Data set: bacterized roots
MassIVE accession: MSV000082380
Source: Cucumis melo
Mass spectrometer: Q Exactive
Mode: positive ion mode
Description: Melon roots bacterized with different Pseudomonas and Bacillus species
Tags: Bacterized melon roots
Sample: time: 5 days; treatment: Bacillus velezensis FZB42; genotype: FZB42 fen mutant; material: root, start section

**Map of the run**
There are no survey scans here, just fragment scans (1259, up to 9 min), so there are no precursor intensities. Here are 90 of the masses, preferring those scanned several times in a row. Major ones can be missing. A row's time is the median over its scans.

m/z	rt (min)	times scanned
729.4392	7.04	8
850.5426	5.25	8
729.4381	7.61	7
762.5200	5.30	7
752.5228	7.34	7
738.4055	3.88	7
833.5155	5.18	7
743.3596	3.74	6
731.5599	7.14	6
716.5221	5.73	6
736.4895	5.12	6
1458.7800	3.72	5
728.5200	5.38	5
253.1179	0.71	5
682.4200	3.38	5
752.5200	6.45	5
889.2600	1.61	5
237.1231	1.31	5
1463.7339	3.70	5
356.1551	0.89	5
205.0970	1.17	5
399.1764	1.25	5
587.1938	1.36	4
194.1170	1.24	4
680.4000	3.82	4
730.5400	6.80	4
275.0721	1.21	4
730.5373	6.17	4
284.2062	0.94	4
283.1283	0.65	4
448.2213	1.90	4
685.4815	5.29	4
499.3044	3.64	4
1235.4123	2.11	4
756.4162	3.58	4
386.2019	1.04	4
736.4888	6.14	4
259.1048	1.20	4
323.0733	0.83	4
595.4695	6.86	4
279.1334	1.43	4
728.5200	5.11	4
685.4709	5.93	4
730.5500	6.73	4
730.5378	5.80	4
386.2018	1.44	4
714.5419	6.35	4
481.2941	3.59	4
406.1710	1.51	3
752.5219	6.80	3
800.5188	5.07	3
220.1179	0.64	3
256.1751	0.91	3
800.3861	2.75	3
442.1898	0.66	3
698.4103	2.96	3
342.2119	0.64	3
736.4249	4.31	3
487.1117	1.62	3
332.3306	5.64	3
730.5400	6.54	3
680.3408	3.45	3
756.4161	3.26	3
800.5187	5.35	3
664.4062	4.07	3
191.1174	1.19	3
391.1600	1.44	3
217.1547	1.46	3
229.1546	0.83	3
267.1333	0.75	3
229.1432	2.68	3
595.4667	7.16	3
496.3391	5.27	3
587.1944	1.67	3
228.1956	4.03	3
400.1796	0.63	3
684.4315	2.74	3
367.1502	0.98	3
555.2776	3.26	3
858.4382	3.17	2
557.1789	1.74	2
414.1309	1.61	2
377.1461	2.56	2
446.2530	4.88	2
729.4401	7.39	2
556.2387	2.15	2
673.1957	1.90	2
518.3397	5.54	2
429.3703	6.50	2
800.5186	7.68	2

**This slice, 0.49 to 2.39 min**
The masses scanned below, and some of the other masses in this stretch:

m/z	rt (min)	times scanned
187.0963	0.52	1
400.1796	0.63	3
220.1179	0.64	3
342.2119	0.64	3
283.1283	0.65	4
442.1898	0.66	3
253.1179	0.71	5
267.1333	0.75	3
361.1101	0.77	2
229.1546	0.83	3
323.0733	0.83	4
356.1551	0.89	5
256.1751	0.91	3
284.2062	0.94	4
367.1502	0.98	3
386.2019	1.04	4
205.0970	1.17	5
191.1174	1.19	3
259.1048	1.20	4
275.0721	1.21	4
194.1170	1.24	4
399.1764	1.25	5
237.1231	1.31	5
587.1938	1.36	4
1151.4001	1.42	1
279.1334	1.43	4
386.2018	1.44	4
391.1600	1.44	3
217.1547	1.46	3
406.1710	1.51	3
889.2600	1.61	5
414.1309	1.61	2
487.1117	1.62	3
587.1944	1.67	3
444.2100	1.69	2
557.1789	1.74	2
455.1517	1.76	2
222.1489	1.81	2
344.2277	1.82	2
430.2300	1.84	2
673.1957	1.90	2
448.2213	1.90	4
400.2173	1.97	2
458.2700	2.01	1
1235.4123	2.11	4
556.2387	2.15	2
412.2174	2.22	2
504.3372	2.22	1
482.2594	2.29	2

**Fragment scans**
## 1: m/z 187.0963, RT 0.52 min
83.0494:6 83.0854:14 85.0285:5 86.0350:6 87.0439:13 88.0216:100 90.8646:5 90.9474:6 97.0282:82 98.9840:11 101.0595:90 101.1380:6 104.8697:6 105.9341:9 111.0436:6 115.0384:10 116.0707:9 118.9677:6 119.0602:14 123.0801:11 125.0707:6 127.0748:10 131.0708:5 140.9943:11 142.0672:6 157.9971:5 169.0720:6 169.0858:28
Best ion formula, uncertain: C9H15O4+.
Fragment ions:
  83.0494: C5H7O+
  83.0854: C6H11+
  85.0285: C4H5O2+
  87.0439: C4H7O2+
  97.0282: C5H5O2+ (C4H10O2 lost)
  101.0595: C5H9O2+ (C4H6O2 lost)
  111.0436: C6H7O2+ (C3H8O2 lost)
  115.0384: C5H7O3+ (C4H8O lost)
  123.0801: C8H11O+ (CH2O2 + H2O lost)
  127.0748: C7H11O2+ (C2H4O2 lost)
  131.0708: C6H11O3+ (C3H4O lost)
  169.0858: C9H13O3+ (H2O lost)

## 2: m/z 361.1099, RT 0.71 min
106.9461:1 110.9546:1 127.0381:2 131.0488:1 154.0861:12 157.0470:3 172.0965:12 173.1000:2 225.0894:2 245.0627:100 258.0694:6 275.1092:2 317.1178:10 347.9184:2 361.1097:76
Best ion formula, uncertain: C13H22NaO10+.
Fragment ions:
  245.0627: C8H14NaO7+
  361.1097: precursor

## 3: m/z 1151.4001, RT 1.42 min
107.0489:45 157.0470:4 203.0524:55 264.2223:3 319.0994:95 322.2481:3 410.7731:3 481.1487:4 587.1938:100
Composition C48H72NaO30+; not identified further.
Fragment ions:
  107.0489: C7H7O+
  157.0470: C5H10NaO4+
  203.0524: C6H12NaO6+
  319.0994: C11H20NaO9+
  481.1487: C26H25O9+

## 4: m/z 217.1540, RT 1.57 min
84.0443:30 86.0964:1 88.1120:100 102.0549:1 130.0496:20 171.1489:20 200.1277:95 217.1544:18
C10H21N2O3+; most likely C10H20N2O3 as [M+H]+. No structure assigned.
Fragment ions:
  84.0443: C4H6NO+
  88.1120: C5H14N+
  130.0496: C5H8NO3+ (C5H13N lost)
  171.1489: C9H19N2O+ (CH2O2 lost)
  200.1277: C10H18NO3+ (NH3 lost)
  217.1544: precursor
Ranked candidates for C10H20N2O3 [M+H]+:
  2-amino-5-oxo-5-(pentylamino)pentanoic acid, CCCCCNC(=O)CCC(N)C(=O)O, p=17%
  CC(C)CCNC(=O)CCC(N)C(=O)O (in silico), p=8%
  2-amino-5-(2-methylbutylamino)-5-oxopentanoic acid, CCC(C)CNC(=O)CCC(N)C(=O)O (in silico), p=5%
  none of these, p=70%

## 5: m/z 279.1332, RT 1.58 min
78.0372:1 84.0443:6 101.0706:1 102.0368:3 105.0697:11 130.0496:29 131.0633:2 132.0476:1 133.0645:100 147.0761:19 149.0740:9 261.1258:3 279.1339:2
C14H19N2O4+; most likely C14H18N2O4 as [M+H]+. No structure assigned.
Fragment ions:
  84.0443: C4H6NO+
  105.0697: C8H9+
  130.0496: C5H8NO3+
  133.0645: C9H9O+
  147.0761: C5H11N2O3+
  279.1339: precursor
Ranked candidates for C14H18N2O4 [M+H]+:
  NC(=O)CCC(NCC=Cc1ccc(O)cc1)C(=O)O (in silico), p=8%
  NC(CCC(=O)NC1CCOc2ccccc21)C(=O)O (in silico), p=5%
  none of these, p=87%

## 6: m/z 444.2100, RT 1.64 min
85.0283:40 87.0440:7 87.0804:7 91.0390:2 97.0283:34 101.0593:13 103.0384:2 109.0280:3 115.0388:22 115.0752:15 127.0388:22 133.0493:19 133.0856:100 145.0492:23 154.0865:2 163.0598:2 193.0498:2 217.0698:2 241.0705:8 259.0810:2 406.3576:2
C17H34NO12+; most likely C17H30O12 as [M+NH4]+. No structure assigned.
Fragment ions:
  85.0283: C4H5O2+
  87.0440: C4H7O2+
  87.0804: C5H11O+
  97.0283: C5H5O2+
  101.0593: C5H9O2+
  115.0388: C5H7O3+
  115.0752: C6H11O2+
  127.0388: C6H7O3+
  133.0493: C5H9O4+
  133.0856: C6H13O3+
  145.0492: C6H9O4+
  241.0705: C11H13O6+

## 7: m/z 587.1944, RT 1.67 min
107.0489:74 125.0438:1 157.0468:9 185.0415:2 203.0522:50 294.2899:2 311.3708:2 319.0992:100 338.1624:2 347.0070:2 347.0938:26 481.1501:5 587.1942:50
C24H36NaO15+; most likely C24H36O15 as [M+Na]+. No structure assigned. Class: Fatty Acyls.
Fragment ions:
  107.0489: C7H7O+
  157.0468: C5H10NaO4+
  203.0522: C6H12NaO6+
  319.0992: C11H20NaO9+
  347.0938: C12H20NaO10+
  481.1501: C17H30NaO14+
  587.1942: precursor
Ranked candidates for C24H36O15 [M+Na]+:
  CC(C)(OC1OC(CO)C(O)C(O)C1O)C(O)C(=O)OCc1ccc(OC2OC(CO)C(O)C(O)C2O)cc1, p=45%
  CC(C)(O)C(OC1OC(CO)C(O)C(O)C1O)C(=O)OCc1ccc(OC2OC(CO)C(O)C(O)C2O)cc1 (in silico), p=3%
  none of these, p=52%

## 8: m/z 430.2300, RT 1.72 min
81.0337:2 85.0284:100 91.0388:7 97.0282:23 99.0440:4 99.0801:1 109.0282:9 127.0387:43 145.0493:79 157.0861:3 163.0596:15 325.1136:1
C17H36NO11+; most likely C17H32O11 as [M+NH4]+. No structure assigned.
Fragment ions:
  85.0284: C4H5O2+
  91.0388: C3H7O3+
  97.0282: C5H5O2+
  99.0440: C5H7O2+
  109.0282: C6H5O2+
  127.0387: C6H7O3+
  145.0493: C6H9O4+
  163.0596: C6H11O5+
Ranked candidates for C17H32O11 [M+NH4]+:
  CCCCCOC1OC(CO)C(OC2OC(CO)C(O)C(O)C2O)C(O)C1O, p=7%
  CCCC(C)OC1OC(COC2OC(CO)C(O)C(O)C2O)C(O)C(O)C1O, p=4%
  Isopentyl gentiobioside, CC(C)CCOC1OC(COC2OC(CO)C(O)C(O)C2O)C(O)C(O)C1O, p=3%
  none of these, p=86%

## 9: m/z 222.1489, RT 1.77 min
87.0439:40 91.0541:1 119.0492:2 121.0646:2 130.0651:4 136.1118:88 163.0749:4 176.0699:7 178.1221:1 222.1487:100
Composition C13H20NO2+; not identified further.
Fragment ions:
  87.0439: C4H7O2+
  136.1118: C9H14N+ (C4H6O2 lost)
  163.0749: C10H11O2+ (C3H9N lost)
  222.1487: precursor

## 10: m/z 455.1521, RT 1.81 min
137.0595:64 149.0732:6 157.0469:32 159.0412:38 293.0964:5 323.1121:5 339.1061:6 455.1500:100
C19H28NaO11+; most likely C19H28O11 as [M+Na]+. No structure assigned.
Fragment ions:
  137.0595: C8H9O2+
  157.0469: C5H10NaO4+
  159.0412: C8H8NaO2+
  323.1121: C16H19O7+
  455.1500: precursor

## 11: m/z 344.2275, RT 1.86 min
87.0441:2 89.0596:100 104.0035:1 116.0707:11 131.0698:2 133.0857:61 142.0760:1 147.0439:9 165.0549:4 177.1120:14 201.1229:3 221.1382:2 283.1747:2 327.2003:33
Best structure, with high confidence: heptaethylene glycol, OCCOCCOCCOCCOCCOCCOCCO (C14H30O8, [M+NH4]+).
Fragment ions:
  89.0596: C4H9O2+ from *CCOCCO
  133.0857: C6H13O3+ from *CCOCCOCCO
  147.0439: C9H7O2+
  177.1120: C8H17O4+ from *CCOCCOCCOCCO
  327.2003: C14H31O8+ (NH3 lost)
Ranked candidates for C14H30O8 [M+NH4]+:
  heptaethylene glycol, OCCOCCOCCOCCOCCOCCOCCO, p=95%
  none of these, p=5%

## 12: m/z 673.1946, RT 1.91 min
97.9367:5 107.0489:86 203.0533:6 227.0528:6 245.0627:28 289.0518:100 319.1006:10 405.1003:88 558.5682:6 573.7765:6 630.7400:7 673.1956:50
C27H38NaO18+; most likely C27H38O18 as [M+Na]+. No structure assigned.
Fragment ions:
  107.0489: C7H7O+
  227.0528: C8H12NaO6+
  245.0627: C8H14NaO7+
  289.0518: C9H14NaO9+
  673.1956: precursor

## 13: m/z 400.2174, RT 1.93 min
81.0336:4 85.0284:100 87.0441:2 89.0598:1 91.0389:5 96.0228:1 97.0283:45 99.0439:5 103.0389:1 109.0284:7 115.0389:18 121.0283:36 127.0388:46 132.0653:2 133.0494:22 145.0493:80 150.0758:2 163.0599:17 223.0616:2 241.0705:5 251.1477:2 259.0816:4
C16H34NO10+; most likely C16H30O10 as [M+NH4]+. No structure assigned.
Fragment ions:
  81.0336: C5H5O+
  85.0284: C4H5O2+
  91.0389: C3H7O3+
  97.0283: C5H5O2+
  99.0439: C5H7O2+
  109.0284: C6H5O2+
  115.0389: C5H7O3+
  121.0283: C7H5O2+
  127.0388: C6H7O3+
  133.0494: C5H9O4+
  145.0493: C6H9O4+
  163.0599: C6H11O5+
Ranked candidates for C16H30O10 [M+NH4]+:
  CC(C)CCOC1OC(COC2OCC(O)C(O)C2O)C(O)C(O)C1O, p=13%
  CCCCCOC1OC(COC2OCC(O)C(O)C2O)C(O)C(O)C1O (in silico), p=7%
  none of these, p=80%

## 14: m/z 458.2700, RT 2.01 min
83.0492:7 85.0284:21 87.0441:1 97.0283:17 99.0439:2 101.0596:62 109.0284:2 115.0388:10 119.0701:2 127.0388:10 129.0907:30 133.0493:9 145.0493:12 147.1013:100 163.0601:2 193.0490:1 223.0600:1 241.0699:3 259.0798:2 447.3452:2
Low-mass fragments fit 147.1013 C7H15O3+, 129.0907 C7H13O2+, 127.0388 C6H7O3+, 115.0388 C5H7O3+, 101.0596 C5H9O2+, 97.0283 C5H5O2+, 85.0284 C4H5O2+, 83.0492 C5H7O+.

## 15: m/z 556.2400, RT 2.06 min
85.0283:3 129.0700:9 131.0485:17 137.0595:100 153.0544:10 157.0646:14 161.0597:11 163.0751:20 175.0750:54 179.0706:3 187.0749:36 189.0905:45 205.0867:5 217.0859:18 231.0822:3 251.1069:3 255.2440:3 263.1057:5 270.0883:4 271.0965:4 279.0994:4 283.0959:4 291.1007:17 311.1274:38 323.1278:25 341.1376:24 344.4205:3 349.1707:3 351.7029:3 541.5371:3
Level 2: C26H34O12 | [M+NH4]+ | COc1cc(C(O)C2COC(c3ccc(OC4OC(CO)C(O)C(O)C4O)c(OC)c3)C2CO)ccc1O Regioisomers cannot be ruled out by MS2.
Fragment ions:
  137.0595: C8H9O2+
  153.0544: C8H9O3+
  157.0646: C11H9O+
  163.0751: C10H11O2+
  175.0750: C11H11O2+
  187.0749: C12H11O2+
  189.0905: C12H13O2+
  217.0859: C13H13O3+
  271.0965: C16H15O4+
  291.1007: C19H15O3+

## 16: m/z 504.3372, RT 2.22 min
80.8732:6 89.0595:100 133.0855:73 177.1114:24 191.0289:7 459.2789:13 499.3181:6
[M+NH4]+ of C22H46O11; best candidate, uncertain: CCOCCOCCOCCOCCOCCOCCOCCOCCOCCOCCO. Class: Organooxygen compounds.
Fragment ions:
  89.0595: C4H9O2+
  133.0855: C6H13O3+
  177.1114: C8H17O4+
  459.2789: C20H43O11+ (C2H7N lost)
Ranked candidates for C22H46O11 [M+NH4]+:
  CCOCCOCCOCCOCCOCCOCCOCCOCCOCCOCCO, p=63%
  OCCOCCOCCOCCOCCCCOCCOCCOCCOCCOCCO, p=3%
  none of these, p=34%

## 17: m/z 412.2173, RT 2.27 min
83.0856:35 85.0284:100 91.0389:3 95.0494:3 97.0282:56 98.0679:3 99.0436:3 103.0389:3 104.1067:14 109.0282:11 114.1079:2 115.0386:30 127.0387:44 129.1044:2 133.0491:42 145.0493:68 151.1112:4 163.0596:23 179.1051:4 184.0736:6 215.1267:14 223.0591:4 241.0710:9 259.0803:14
Likely 3-Hexenylvicianoside, CCC=CCCOC1OC(COC2OCC(O)C(O)C2O)C(O)C(O)C1O or a close isomer (C17H30O10, [M+NH4]+).
Fragment ions:
  83.0856: C6H11+
  85.0284: C4H5O2+
  97.0282: C5H5O2+
  109.0282: C6H5O2+
  115.0386: C5H7O3+
  127.0387: C6H7O3+
  133.0491: C5H9O4+
  145.0493: C6H9O4+
  163.0596: C6H11O5+
  215.1267: C11H19O4+
  223.0591: C11H11O5+
Ranked candidates for C17H30O10 [M+NH4]+:
  3-Hexenylvicianoside, CCC=CCCOC1OC(COC2OCC(O)C(O)C2O)C(O)C(O)C1O, p=40%
  CCC=CCCOC1OC(COC2OC(CO)C(O)C2O)C(O)C(O)C1O, p=9%
  CCC=CCCOC1OC(COC2OCC(O)(CO)C2O)C(O)C(O)C1O, p=4%
  none of these, p=47%

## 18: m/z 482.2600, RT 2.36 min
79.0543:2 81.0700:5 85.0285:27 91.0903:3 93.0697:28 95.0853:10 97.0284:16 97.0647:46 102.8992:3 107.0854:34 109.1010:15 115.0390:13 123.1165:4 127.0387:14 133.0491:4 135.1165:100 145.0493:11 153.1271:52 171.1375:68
C21H40NO11+; most likely C21H36O11 as [M+NH4]+. No structure assigned.
Fragment ions:
  81.0700: C6H9+
  85.0285: C4H5O2+
  93.0697: C7H9+
  95.0853: C7H11+
  97.0284: C5H5O2+
  97.0647: C6H9O+
  107.0854: C8H11+
  109.1010: C8H13+
  115.0390: C5H7O3+
  127.0387: C6H7O3+
  135.1165: C10H15+
  145.0493: C6H9O4+
  153.1271: C10H17O+
  171.1375: C10H19O2+

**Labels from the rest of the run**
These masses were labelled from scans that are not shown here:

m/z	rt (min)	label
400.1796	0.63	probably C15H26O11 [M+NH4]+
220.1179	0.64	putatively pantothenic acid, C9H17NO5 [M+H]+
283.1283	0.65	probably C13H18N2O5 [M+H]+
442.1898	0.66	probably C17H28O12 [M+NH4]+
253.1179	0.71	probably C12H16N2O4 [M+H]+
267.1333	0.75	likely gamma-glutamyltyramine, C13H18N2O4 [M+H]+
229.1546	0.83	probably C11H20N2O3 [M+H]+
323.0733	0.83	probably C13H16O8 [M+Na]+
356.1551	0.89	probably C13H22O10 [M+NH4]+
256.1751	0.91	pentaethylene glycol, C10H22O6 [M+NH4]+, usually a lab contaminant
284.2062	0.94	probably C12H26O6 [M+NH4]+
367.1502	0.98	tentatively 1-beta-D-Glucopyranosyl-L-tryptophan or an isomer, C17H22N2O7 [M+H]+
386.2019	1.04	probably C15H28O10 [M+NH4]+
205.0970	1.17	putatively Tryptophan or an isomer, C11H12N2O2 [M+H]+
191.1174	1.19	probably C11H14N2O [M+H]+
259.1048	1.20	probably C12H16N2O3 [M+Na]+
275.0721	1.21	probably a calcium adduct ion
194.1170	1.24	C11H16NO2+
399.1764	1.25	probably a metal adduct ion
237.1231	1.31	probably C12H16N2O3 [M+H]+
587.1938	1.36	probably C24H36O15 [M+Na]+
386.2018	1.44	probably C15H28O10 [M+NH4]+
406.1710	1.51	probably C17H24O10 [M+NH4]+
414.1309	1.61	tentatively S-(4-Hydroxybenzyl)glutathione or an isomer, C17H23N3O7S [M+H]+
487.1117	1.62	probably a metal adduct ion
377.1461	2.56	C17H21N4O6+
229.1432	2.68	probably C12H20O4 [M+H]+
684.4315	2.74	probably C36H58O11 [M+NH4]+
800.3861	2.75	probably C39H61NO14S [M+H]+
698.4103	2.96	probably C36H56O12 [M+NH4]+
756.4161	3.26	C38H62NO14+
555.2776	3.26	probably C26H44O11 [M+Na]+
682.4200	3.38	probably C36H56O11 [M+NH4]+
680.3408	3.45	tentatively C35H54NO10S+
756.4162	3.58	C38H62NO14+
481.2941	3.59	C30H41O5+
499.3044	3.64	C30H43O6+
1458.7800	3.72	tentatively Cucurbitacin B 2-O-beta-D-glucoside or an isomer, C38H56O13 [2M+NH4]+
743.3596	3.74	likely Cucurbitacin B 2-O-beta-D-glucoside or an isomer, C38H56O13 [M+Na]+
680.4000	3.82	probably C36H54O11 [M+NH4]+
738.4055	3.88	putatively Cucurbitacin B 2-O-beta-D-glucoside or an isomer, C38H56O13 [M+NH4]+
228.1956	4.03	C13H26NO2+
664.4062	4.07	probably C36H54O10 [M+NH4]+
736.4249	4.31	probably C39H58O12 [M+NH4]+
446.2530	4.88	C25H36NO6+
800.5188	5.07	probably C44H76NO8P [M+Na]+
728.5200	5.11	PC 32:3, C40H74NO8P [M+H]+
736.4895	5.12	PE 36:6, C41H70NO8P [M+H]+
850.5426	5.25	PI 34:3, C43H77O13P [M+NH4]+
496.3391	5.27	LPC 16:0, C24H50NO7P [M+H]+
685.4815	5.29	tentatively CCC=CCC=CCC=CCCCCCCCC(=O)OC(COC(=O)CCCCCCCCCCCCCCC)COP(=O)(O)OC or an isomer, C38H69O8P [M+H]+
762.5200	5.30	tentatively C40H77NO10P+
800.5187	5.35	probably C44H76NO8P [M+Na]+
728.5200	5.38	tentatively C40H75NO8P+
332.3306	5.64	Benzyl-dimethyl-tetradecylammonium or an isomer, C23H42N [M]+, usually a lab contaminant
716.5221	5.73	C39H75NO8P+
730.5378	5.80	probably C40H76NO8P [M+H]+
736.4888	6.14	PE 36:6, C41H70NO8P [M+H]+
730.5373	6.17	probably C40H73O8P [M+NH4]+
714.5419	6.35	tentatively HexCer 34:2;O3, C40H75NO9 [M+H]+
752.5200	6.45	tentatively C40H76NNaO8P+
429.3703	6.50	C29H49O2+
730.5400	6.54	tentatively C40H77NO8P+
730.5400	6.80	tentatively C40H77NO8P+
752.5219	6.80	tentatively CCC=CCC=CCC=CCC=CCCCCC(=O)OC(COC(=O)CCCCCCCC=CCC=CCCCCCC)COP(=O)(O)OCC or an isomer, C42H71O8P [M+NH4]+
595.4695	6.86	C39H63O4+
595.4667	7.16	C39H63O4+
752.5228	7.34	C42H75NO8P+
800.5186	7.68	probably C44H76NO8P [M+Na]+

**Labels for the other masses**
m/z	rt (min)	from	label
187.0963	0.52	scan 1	tentatively C9H15O4+
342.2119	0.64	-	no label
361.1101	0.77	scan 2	tentatively C13H22NaO10+
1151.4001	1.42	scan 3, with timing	probably [2M+Na]+ of the molecule that gives 587.1938 (C24H36O15)
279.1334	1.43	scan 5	probably C14H18N2O4 [M+H]+
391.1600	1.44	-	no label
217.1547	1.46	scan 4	probably C10H20N2O3 [M+H]+
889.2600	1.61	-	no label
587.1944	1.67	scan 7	probably C24H36O15 [M+Na]+
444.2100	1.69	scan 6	probably C17H30O12 [M+NH4]+
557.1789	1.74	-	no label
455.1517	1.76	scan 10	probably C19H28O11 [M+Na]+
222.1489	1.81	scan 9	C13H20NO2+
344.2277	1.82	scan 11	heptaethylene glycol, C14H30O8 [M+NH4]+, usually a lab contaminant
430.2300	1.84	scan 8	probably C17H32O11 [M+NH4]+
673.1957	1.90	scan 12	probably C27H38O18 [M+Na]+
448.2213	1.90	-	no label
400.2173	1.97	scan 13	probably C16H30O10 [M+NH4]+
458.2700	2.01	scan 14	no label
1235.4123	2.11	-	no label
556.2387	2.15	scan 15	putatively COc1cc(C(O)C2COC(c3ccc(OC4OC(CO)C(O)C(O)C4O)c(OC)c3)C2CO)ccc1O or an isomer, C26H34O12 [M+NH4]+
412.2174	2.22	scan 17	likely 3-Hexenylvicianoside or an isomer, C17H30O10 [M+NH4]+
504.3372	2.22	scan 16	tentatively CCOCCOCCOCCOCCOCCOCCOCCOCCOCCOCCO, C22H46O11 [M+NH4]+, usually a lab contaminant
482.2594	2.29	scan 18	probably C21H36O11 [M+NH4]+
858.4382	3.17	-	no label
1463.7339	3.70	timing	probably [2M+Na]+ of the molecule that gives 743.3596 (likely Cucurbitacin B 2-O-beta-D-glucoside or an isomer)
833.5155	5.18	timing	probably [M+H]+ of the molecule that gives 850.5426 (PI 34:3)
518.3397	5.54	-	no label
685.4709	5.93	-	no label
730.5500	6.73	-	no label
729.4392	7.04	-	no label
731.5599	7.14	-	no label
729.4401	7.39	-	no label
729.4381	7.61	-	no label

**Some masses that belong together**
- At 1.36 min, 2 masses probably come from one molecule, C24H36O15: 587.1938 [M+Na]+ and 1151.4001 [2M+Na]+.
- At 3.74 min, 2 masses probably come from one molecule, likely Cucurbitacin B 2-O-beta-D-glucoside or an isomer (C38H56O13): 743.3596 [M+Na]+ and 1463.7339 [2M+Na]+.
- At 5.25 min, 2 masses probably come from one molecule, PI 34:3 (C43H77O13P): 850.5426 [M+NH4]+ and 833.5155 [M+H]+.